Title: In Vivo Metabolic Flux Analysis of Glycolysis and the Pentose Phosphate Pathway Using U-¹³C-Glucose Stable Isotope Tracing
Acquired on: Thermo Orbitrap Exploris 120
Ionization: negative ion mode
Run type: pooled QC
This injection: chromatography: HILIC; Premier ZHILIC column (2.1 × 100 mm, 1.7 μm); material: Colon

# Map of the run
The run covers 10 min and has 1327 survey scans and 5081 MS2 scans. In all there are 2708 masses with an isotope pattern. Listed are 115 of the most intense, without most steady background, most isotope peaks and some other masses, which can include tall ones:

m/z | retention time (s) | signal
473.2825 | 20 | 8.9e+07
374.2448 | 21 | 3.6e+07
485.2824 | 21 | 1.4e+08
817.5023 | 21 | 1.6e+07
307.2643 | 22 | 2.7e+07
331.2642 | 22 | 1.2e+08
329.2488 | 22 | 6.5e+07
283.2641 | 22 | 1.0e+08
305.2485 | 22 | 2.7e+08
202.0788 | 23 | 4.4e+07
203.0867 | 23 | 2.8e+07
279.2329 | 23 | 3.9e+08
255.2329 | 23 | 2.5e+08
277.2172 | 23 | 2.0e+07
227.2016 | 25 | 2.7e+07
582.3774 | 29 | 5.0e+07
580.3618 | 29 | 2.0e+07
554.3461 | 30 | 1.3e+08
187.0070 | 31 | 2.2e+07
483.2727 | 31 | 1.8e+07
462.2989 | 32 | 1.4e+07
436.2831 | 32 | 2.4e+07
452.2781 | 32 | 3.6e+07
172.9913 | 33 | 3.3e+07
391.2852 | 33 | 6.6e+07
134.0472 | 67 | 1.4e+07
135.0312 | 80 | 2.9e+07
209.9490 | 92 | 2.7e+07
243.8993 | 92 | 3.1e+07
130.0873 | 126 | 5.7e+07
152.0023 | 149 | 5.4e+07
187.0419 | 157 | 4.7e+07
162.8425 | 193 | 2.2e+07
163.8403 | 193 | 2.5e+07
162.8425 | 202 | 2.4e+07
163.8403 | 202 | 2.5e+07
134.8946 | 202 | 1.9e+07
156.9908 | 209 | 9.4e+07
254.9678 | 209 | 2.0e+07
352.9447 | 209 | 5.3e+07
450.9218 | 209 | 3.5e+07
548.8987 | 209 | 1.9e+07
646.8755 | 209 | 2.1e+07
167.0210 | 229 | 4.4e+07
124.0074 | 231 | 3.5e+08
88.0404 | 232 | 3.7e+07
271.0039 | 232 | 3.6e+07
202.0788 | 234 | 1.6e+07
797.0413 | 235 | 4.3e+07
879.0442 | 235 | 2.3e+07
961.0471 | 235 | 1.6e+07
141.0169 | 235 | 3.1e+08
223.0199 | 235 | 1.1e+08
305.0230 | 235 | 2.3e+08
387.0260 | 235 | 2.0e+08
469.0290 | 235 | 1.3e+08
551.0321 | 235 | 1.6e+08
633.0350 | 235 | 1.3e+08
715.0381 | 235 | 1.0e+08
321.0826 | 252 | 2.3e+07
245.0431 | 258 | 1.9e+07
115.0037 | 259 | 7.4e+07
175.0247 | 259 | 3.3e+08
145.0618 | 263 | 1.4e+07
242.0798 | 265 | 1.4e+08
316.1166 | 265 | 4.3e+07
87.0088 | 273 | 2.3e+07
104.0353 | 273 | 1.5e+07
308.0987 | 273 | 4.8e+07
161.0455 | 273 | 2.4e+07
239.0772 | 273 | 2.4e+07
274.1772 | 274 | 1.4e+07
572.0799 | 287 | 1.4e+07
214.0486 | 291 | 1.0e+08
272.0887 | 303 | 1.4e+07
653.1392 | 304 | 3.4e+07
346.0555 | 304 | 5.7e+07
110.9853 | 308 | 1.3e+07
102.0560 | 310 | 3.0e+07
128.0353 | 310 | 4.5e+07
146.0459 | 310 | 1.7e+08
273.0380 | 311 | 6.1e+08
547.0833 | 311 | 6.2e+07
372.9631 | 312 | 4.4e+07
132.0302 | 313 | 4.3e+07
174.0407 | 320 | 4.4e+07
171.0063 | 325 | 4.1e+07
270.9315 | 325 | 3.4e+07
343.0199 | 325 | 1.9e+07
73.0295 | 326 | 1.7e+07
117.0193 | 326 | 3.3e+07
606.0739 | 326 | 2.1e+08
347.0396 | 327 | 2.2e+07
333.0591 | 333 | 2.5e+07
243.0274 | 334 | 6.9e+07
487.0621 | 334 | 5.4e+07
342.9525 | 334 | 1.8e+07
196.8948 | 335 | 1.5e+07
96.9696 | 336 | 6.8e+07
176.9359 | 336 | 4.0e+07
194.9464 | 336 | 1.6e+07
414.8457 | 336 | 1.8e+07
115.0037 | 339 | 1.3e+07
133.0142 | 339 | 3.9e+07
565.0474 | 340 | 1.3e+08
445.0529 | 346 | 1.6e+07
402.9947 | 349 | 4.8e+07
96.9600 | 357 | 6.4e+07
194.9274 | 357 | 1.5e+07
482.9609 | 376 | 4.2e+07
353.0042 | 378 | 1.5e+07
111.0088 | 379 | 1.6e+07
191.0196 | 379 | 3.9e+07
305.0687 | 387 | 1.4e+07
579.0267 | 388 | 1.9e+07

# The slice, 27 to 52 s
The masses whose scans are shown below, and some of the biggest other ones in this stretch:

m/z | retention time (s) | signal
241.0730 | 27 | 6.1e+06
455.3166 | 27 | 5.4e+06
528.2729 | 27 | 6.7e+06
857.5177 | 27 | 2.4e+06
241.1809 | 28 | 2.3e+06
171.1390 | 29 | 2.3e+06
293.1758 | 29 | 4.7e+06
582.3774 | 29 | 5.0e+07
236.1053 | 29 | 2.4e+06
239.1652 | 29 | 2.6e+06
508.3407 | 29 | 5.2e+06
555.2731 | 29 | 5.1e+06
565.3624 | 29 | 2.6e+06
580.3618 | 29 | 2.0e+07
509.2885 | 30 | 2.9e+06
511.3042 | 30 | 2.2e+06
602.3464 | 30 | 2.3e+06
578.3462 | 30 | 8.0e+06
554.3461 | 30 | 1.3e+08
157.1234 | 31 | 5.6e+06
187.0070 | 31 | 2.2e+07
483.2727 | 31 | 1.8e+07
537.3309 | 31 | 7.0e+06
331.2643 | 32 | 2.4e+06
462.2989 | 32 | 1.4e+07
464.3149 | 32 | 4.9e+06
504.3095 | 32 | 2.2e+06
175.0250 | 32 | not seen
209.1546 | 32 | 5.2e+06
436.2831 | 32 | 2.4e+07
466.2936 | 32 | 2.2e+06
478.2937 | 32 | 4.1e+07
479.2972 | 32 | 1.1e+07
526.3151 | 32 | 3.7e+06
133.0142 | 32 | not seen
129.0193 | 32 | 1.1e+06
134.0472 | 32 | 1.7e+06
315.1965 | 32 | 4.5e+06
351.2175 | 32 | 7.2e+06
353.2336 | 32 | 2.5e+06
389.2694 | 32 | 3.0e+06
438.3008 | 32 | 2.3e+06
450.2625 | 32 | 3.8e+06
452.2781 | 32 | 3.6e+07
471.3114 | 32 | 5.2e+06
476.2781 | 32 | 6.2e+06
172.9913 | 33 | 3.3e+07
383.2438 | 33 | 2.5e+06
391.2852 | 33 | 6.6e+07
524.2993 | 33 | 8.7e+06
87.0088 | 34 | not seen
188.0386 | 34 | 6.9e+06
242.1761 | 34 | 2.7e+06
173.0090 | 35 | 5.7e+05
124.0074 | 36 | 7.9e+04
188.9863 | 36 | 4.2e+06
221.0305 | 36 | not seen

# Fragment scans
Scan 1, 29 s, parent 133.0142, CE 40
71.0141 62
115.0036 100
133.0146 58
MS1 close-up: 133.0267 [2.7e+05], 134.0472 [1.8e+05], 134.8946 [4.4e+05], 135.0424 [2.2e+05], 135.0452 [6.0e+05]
Likely Malic acid, O=C(O)CC(O)C(=O)O (C4H6O5, [M-H]-).
Peak formulas, by exact mass:
- 133.0146 = C4H5O5- precursor
- 115.0036 = C4H3O4- (H2O lost)
- 71.0141 = C3H3O2- (CH2O3 lost)
Ranked candidates for C4H6O5 [M-H]-:
- Malic acid, O=C(O)CC(O)C(=O)O, p=0.82
- 2,3-dihydroxy-4-oxobutanoic acid, O=CC(O)C(O)C(=O)O, p=0.03
- none of these, p=0.15

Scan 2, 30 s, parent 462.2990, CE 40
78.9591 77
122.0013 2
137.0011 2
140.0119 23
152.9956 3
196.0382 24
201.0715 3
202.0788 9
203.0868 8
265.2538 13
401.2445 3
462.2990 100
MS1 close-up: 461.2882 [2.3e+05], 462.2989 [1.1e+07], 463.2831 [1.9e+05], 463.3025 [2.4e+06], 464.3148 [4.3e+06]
Likely formula C23H46NO6P ([M-H]-, ion C23H45NO6P-). Likely class: Glycerophospholipids.
Peak formulas, by exact mass:
- 462.2990 = C23H45NO6P- precursor
- 265.2538 = C18H33O-
- 196.0382 = C5H11NO5P-
- 140.0119 = C2H7NO4P-
- 78.9591 = O3P-

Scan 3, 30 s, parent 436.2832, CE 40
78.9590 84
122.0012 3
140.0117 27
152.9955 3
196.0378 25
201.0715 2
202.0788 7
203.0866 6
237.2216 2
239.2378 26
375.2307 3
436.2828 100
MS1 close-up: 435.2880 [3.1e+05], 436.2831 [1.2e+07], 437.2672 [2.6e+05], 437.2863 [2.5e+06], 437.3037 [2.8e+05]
The ion is C21H43NO6P-.
Peak formulas, by exact mass:
- 436.2828 = C21H43NO6P- precursor
- 239.2378 = C16H31O-
- 196.0378 = C5H11NO5P-
- 140.0117 = C2H7NO4P-
- 78.9590 = O3P-

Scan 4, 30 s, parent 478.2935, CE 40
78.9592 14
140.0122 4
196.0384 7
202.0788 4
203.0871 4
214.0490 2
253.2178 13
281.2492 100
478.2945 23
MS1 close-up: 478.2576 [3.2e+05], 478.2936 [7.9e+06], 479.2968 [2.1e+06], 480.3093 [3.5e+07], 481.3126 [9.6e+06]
[M-H]- of LPE 18:1, C23H46NO7P (rule-based lipid annotation).
Peak formulas, by exact mass:
- 478.2945 = C23H45NO7P- precursor
- 281.2492 = C18H33O2-
- 253.2178 = C16H29O2-
- 196.0384 = C5H11NO5P-
- 140.0122 = C2H7NO4P-
- 78.9592 = O3P-

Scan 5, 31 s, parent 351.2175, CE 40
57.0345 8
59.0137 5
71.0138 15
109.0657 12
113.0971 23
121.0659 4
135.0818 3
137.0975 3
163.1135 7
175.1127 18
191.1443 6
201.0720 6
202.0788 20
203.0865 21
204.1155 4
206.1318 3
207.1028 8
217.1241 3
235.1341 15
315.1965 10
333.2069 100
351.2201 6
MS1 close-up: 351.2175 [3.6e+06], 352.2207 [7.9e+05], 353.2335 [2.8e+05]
Likely formula C20H32O5 ([M-H]-, ion C20H31O5-). Likely class: Fatty Acyls.
Peak formulas, by exact mass:
- 351.2201 = C20H31O5- precursor
- 333.2069 = C20H29O4- (H2O lost)
- 315.1965 = C20H27O3- (2 H2O lost)
- 235.1341 = C14H19O3-
- 207.1028 = C12H15O3-
- 191.1443 = C13H19O-
- 175.1127 = C12H15O-
- 163.1135 = C11H15O-
- 113.0971 = C7H13O-
- 109.0657 = C7H9O-
- 71.0138 = C3H3O2-
- 59.0137 = C2H3O2-
- 57.0345 = C3H5O-
Ranked candidates for C20H32O5 [M-H]-:
- 13,14-dihydro-15-keto Prostaglandin E2, CCCCCC(=O)CCC1C(O)CC(=O)C1CC=CCCCC(=O)O, p=0.22
- none of these, p=0.78

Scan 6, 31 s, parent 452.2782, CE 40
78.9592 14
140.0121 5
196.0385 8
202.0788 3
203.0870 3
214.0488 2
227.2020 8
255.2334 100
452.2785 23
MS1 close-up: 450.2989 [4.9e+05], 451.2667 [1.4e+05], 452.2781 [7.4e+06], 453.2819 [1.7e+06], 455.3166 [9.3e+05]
[M-H]- of LPE 16:0, C21H44NO7P (rule-based lipid annotation).
Peak formulas, by exact mass:
- 452.2785 = C21H43NO7P- precursor
- 255.2334 = C16H31O2-
- 227.2020 = C14H27O2-
- 196.0385 = C5H11NO5P-
- 140.0121 = C2H7NO4P-
- 78.9592 = O3P-

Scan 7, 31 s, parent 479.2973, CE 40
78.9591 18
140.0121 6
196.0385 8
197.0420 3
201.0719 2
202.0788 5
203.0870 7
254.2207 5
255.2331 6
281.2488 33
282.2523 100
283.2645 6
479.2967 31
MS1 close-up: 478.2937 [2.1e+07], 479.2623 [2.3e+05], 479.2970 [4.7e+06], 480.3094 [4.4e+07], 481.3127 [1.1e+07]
The ion is C23H45NO7P-. The selected precursor is its M+1 isotope peak.

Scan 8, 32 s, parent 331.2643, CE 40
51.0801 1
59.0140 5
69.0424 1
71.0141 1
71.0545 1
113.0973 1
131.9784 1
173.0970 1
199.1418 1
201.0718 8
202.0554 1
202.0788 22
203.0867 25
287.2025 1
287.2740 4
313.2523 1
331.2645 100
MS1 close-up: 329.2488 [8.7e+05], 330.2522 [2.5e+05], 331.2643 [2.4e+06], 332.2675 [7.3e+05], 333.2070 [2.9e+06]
The ion is C22H35O2-.

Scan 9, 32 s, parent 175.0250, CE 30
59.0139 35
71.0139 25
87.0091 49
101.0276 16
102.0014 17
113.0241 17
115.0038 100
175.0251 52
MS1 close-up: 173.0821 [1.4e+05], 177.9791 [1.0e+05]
Ascorbic acid, C6H8O6, [M-H]-, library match (level 2). SMILES C1(C(O)CO)OC(=O)C(O)=C1O Ambiguous: OCC(O)c1oc(O)c(O)c1O fits too.
Peak formulas, by exact mass:
- 175.0251 = C6H7O6- precursor
- 115.0038 = C4H3O4- (C2H4O2 lost)
- 113.0241 = C5H5O3- (CH2O3 lost)
- 87.0091 = C3H3O3- (C3H4O3 lost)
- 71.0139 = C3H3O2-
- 59.0139 = C2H3O2-

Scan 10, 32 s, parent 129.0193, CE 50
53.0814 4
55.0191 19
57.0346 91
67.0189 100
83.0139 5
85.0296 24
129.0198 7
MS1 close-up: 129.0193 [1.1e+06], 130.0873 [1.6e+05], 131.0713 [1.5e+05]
The ion is C5H5O4-.
Peak formulas, by exact mass:
- 129.0198 = C5H5O4- precursor
- 85.0296 = C4H5O2- (CO2 lost)
- 83.0139 = C4H3O2- (CH2O2 lost)
- 67.0189 = C4H3O- (CH2O3 lost)
- 57.0346 = C3H5O- (C2O3 lost)
- 55.0191 = C3H3O- (C2H2O3 lost)

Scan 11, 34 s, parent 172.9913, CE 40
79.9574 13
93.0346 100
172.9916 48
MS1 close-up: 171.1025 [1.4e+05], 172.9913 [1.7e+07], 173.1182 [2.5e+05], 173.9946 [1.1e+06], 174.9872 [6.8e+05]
[M-H]- of C6H6O4S: Phenylsulfate, O=S(=O)(O)Oc1ccccc1.
Peak formulas, by exact mass:
- 172.9916 = C6H5O4S- precursor
- 93.0346 = C6H5O- from *Oc1ccccc1
Ranked candidates for C6H6O4S [M-H]-:
- Phenylsulfate, O=S(=O)(O)Oc1ccccc1, p=0.91
- none of these, p=0.09

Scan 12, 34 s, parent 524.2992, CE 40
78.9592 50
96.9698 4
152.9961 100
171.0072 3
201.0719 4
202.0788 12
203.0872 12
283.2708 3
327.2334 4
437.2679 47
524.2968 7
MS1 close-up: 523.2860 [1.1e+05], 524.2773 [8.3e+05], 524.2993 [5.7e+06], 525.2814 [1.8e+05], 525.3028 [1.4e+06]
Appears at about the same time as scan 4, and the two masses fit one molecule, C23H46NO7P, as [M-H]- there and [M+HCOO]- here. The ion is then C24H47NO9P-.
Peak formulas, by exact mass:
- 524.2968 = C24H47NO9P- precursor
- 437.2679 = C21H42O7P- (C3H5NO2 lost)
- 327.2334 = C22H31O2-
- 152.9961 = C3H6O5P-
- 96.9698 = H2O4P-
- 78.9592 = O3P-

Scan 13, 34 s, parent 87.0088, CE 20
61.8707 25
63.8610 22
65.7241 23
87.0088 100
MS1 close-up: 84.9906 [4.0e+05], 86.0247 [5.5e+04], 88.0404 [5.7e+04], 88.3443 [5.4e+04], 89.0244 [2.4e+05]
Ion formula probably C3H3O3-. This ion alone may not settle the call.

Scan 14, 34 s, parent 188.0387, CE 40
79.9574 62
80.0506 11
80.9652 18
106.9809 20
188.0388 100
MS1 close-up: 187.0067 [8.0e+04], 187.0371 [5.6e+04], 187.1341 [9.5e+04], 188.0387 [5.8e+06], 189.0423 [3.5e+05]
Likely formula C7H11NO3S ([M-H]-, ion C7H10NO3S-).
Peak formulas, by exact mass:
- 188.0388 = C7H10NO3S- precursor
- 106.9809 = C2H3O3S- (C5H7N lost)
- 80.9652 = HO3S-
- 80.0506 = C5H6N-
Ranked candidates for C7H11NO3S [M-H]-:
- O=S(=O)(O)CCN1C=CC=CC1, p=0.23
- none of these, p=0.77

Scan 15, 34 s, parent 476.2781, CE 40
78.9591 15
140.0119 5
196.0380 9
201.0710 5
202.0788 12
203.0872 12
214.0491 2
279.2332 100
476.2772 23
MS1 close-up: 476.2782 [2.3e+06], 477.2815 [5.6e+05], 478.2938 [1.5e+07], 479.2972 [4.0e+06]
[M-H]- of LPE 18:2, C23H44NO7P (rule-based lipid annotation).
Peak formulas, by exact mass:
- 476.2772 = C23H43NO7P- precursor
- 279.2332 = C18H31O2-
- 196.0380 = C5H11NO5P-
- 140.0119 = C2H7NO4P-
- 78.9591 = O3P-

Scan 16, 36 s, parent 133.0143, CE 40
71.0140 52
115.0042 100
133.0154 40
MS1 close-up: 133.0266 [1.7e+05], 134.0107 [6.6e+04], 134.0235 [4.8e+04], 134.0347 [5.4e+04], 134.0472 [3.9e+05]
Likely Malic acid, O=C(O)CC(O)C(=O)O (C4H6O5, [M-H]-).
Peak formulas, by exact mass:
- 133.0154 = C4H5O5- precursor
- 115.0042 = C4H3O4- (H2O lost)
- 71.0140 = C3H3O2- (CH2O3 lost)
Ranked candidates for C4H6O5 [M-H]-:
- Malic acid, O=C(O)CC(O)C(=O)O, p=0.82
- 2,3-dihydroxy-4-oxobutanoic acid, O=CC(O)C(O)C(=O)O, p=0.03
- none of these, p=0.15

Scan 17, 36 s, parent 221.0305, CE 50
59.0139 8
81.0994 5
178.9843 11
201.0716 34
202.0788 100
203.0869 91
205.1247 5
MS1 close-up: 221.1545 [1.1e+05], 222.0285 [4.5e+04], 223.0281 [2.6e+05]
Ion formula probably C7H9O8-. This ion alone may not settle the call. Some main peaks are unassigned, so the spectrum may be mixed.

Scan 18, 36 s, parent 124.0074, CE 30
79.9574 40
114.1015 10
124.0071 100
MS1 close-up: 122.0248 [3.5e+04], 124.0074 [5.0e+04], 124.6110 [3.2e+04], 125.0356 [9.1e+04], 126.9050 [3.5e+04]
Likely formula C2H7NO3S ([M-H]-, ion C2H6NO3S-). A better scan would help confirm this.
Ranked candidates for C2H7NO3S [M-H]-:
- Taurine, NCCS(=O)(=O)O, p=0.44
- dimethylsulfamic acid, CN(C)S(=O)(=O)O, p=0.04
- none of these, p=0.52

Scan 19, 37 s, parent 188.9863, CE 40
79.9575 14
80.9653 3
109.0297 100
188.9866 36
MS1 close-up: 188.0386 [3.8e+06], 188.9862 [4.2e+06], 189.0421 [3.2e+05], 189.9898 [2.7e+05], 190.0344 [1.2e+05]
Likely formula C6H6O5S ([M-H]-, ion C6H5O5S-).
Peak formulas, by exact mass:
- 188.9866 = C6H5O5S- precursor
- 109.0297 = C6H5O2- (SO3 lost)
Ranked candidates for C6H6O5S [M-H]-:
- Pyrocatechol sulfate, O=S(=O)(O)Oc1ccccc1O, p=0.33
- Quinol sulfate, O=S(=O)(O)Oc1ccc(O)cc1, p=0.05
- none of these, p=0.62

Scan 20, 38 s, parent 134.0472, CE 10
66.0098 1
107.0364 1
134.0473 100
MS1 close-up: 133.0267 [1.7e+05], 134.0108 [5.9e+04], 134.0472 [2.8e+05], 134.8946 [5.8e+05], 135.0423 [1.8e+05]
The ion is C5H4N5-. A better scan would help confirm this.
Peak formulas, by exact mass:
- 134.0473 = C5H4N5- precursor
- 107.0364 = C4H3N4- (HCN lost)

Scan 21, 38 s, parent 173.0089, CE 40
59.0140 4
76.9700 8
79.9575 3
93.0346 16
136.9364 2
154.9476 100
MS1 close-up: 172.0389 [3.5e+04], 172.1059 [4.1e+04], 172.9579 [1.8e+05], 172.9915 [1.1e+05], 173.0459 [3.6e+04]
Ion formula probably C6H5O6-. This ion alone may not settle the call. Some main peaks are unassigned, so the spectrum may be mixed.

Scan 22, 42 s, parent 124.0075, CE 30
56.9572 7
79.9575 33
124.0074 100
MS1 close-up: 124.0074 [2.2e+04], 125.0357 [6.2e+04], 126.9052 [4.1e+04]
Likely formula C2H7NO3S ([M-H]-, ion C2H6NO3S-). A better scan would help confirm this.
Ranked candidates for C2H7NO3S [M-H]-:
- Taurine, NCCS(=O)(=O)O, p=0.39
- N-hydroxyethanesulfonimidic acid, CCS(=O)(O)=NO, p=0.03
- dimethylsulfamic acid, CN(C)S(=O)(=O)O, p=0.03
- none of these, p=0.55

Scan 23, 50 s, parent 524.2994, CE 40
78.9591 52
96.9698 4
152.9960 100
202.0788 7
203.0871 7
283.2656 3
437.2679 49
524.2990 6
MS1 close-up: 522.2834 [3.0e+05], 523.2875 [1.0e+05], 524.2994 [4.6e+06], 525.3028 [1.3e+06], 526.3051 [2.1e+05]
This mass peaks at the same time as that of scan 4, and together they fit one molecule, C23H46NO7P, as [M-H]- there and [M+HCOO]- here. From this scan alone: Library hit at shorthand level: LPS 18:0 | C24H48NO9P | [M-H]-.
Peak formulas, by exact mass:
- 524.2990 = C24H47NO9P- precursor
- 437.2679 = C21H42O7P- (C3H5NO2 lost)
- 152.9960 = C3H6O5P-
- 78.9591 = O3P-

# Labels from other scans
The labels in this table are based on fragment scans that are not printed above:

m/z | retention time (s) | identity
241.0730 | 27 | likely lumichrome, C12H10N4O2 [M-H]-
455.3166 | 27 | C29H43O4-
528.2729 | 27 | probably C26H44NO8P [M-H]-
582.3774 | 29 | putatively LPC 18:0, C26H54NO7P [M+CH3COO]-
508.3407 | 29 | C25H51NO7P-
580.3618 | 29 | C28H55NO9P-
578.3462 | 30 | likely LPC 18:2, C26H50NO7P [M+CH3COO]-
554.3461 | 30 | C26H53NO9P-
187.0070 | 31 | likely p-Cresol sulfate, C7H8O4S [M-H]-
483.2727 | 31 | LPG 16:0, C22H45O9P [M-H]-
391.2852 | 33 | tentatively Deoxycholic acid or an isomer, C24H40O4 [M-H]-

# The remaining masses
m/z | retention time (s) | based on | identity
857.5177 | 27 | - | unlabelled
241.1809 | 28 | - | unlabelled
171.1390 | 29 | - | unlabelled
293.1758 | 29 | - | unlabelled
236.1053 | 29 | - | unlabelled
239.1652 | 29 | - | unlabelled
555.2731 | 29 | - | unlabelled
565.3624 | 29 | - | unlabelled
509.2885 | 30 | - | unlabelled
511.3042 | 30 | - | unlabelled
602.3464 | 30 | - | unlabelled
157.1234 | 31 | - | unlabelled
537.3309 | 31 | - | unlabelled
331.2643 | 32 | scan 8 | probably C22H35O2-
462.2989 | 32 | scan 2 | probably C23H46NO6P [M-H]-
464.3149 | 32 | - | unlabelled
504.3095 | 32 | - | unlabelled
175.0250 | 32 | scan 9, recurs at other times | putatively Ascorbic acid or an isomer, C6H8O6 [M-H]- (not in the survey scan, so doubtful) (perhaps background, or a peak's tail)
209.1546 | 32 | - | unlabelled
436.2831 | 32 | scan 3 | C21H43NO6P-
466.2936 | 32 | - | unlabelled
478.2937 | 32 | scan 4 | LPE 18:1, C23H46NO7P [M-H]-
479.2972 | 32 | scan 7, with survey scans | probably an isotope peak of 478.2937
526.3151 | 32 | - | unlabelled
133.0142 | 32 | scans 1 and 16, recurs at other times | likely Malic acid, C4H6O5 [M-H]- (not in the survey scan, so doubtful) (perhaps background, or a peak's tail)
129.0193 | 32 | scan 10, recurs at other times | C5H5O4- (perhaps background, or a peak's tail)
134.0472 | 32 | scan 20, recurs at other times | probably C5H4N5- (perhaps background, or a peak's tail)
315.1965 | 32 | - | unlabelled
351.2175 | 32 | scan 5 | probably C20H32O5 [M-H]-
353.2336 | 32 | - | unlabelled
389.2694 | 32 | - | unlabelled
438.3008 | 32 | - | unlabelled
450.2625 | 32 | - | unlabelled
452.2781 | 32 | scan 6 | LPE 16:0, C21H44NO7P [M-H]-
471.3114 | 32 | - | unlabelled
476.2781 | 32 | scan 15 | LPE 18:2, C23H44NO7P [M-H]-
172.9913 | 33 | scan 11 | Phenylsulfate, C6H6O4S [M-H]-
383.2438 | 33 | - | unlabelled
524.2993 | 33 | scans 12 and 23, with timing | putatively LPS 18:0, C24H48NO9P [M-H]-, though it may just be [M+HCOO]- of the molecule that gives 478.2937 (LPE 18:1)
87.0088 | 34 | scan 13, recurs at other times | tentatively C3H3O3- (not in the survey scan, so doubtful) (perhaps background, or a peak's tail)
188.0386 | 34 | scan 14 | probably C7H11NO3S [M-H]-
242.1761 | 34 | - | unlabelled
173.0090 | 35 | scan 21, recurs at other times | tentatively C6H5O6- (the spectrum may be mixed) (perhaps background, or a peak's tail)
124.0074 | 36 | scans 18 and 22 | probably C2H7NO3S [M-H]-
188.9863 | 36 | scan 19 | probably C6H6O5S [M-H]-
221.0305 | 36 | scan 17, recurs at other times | tentatively C7H9O8- (the spectrum may be mixed) (not in the survey scan, so doubtful) (perhaps background, or a peak's tail)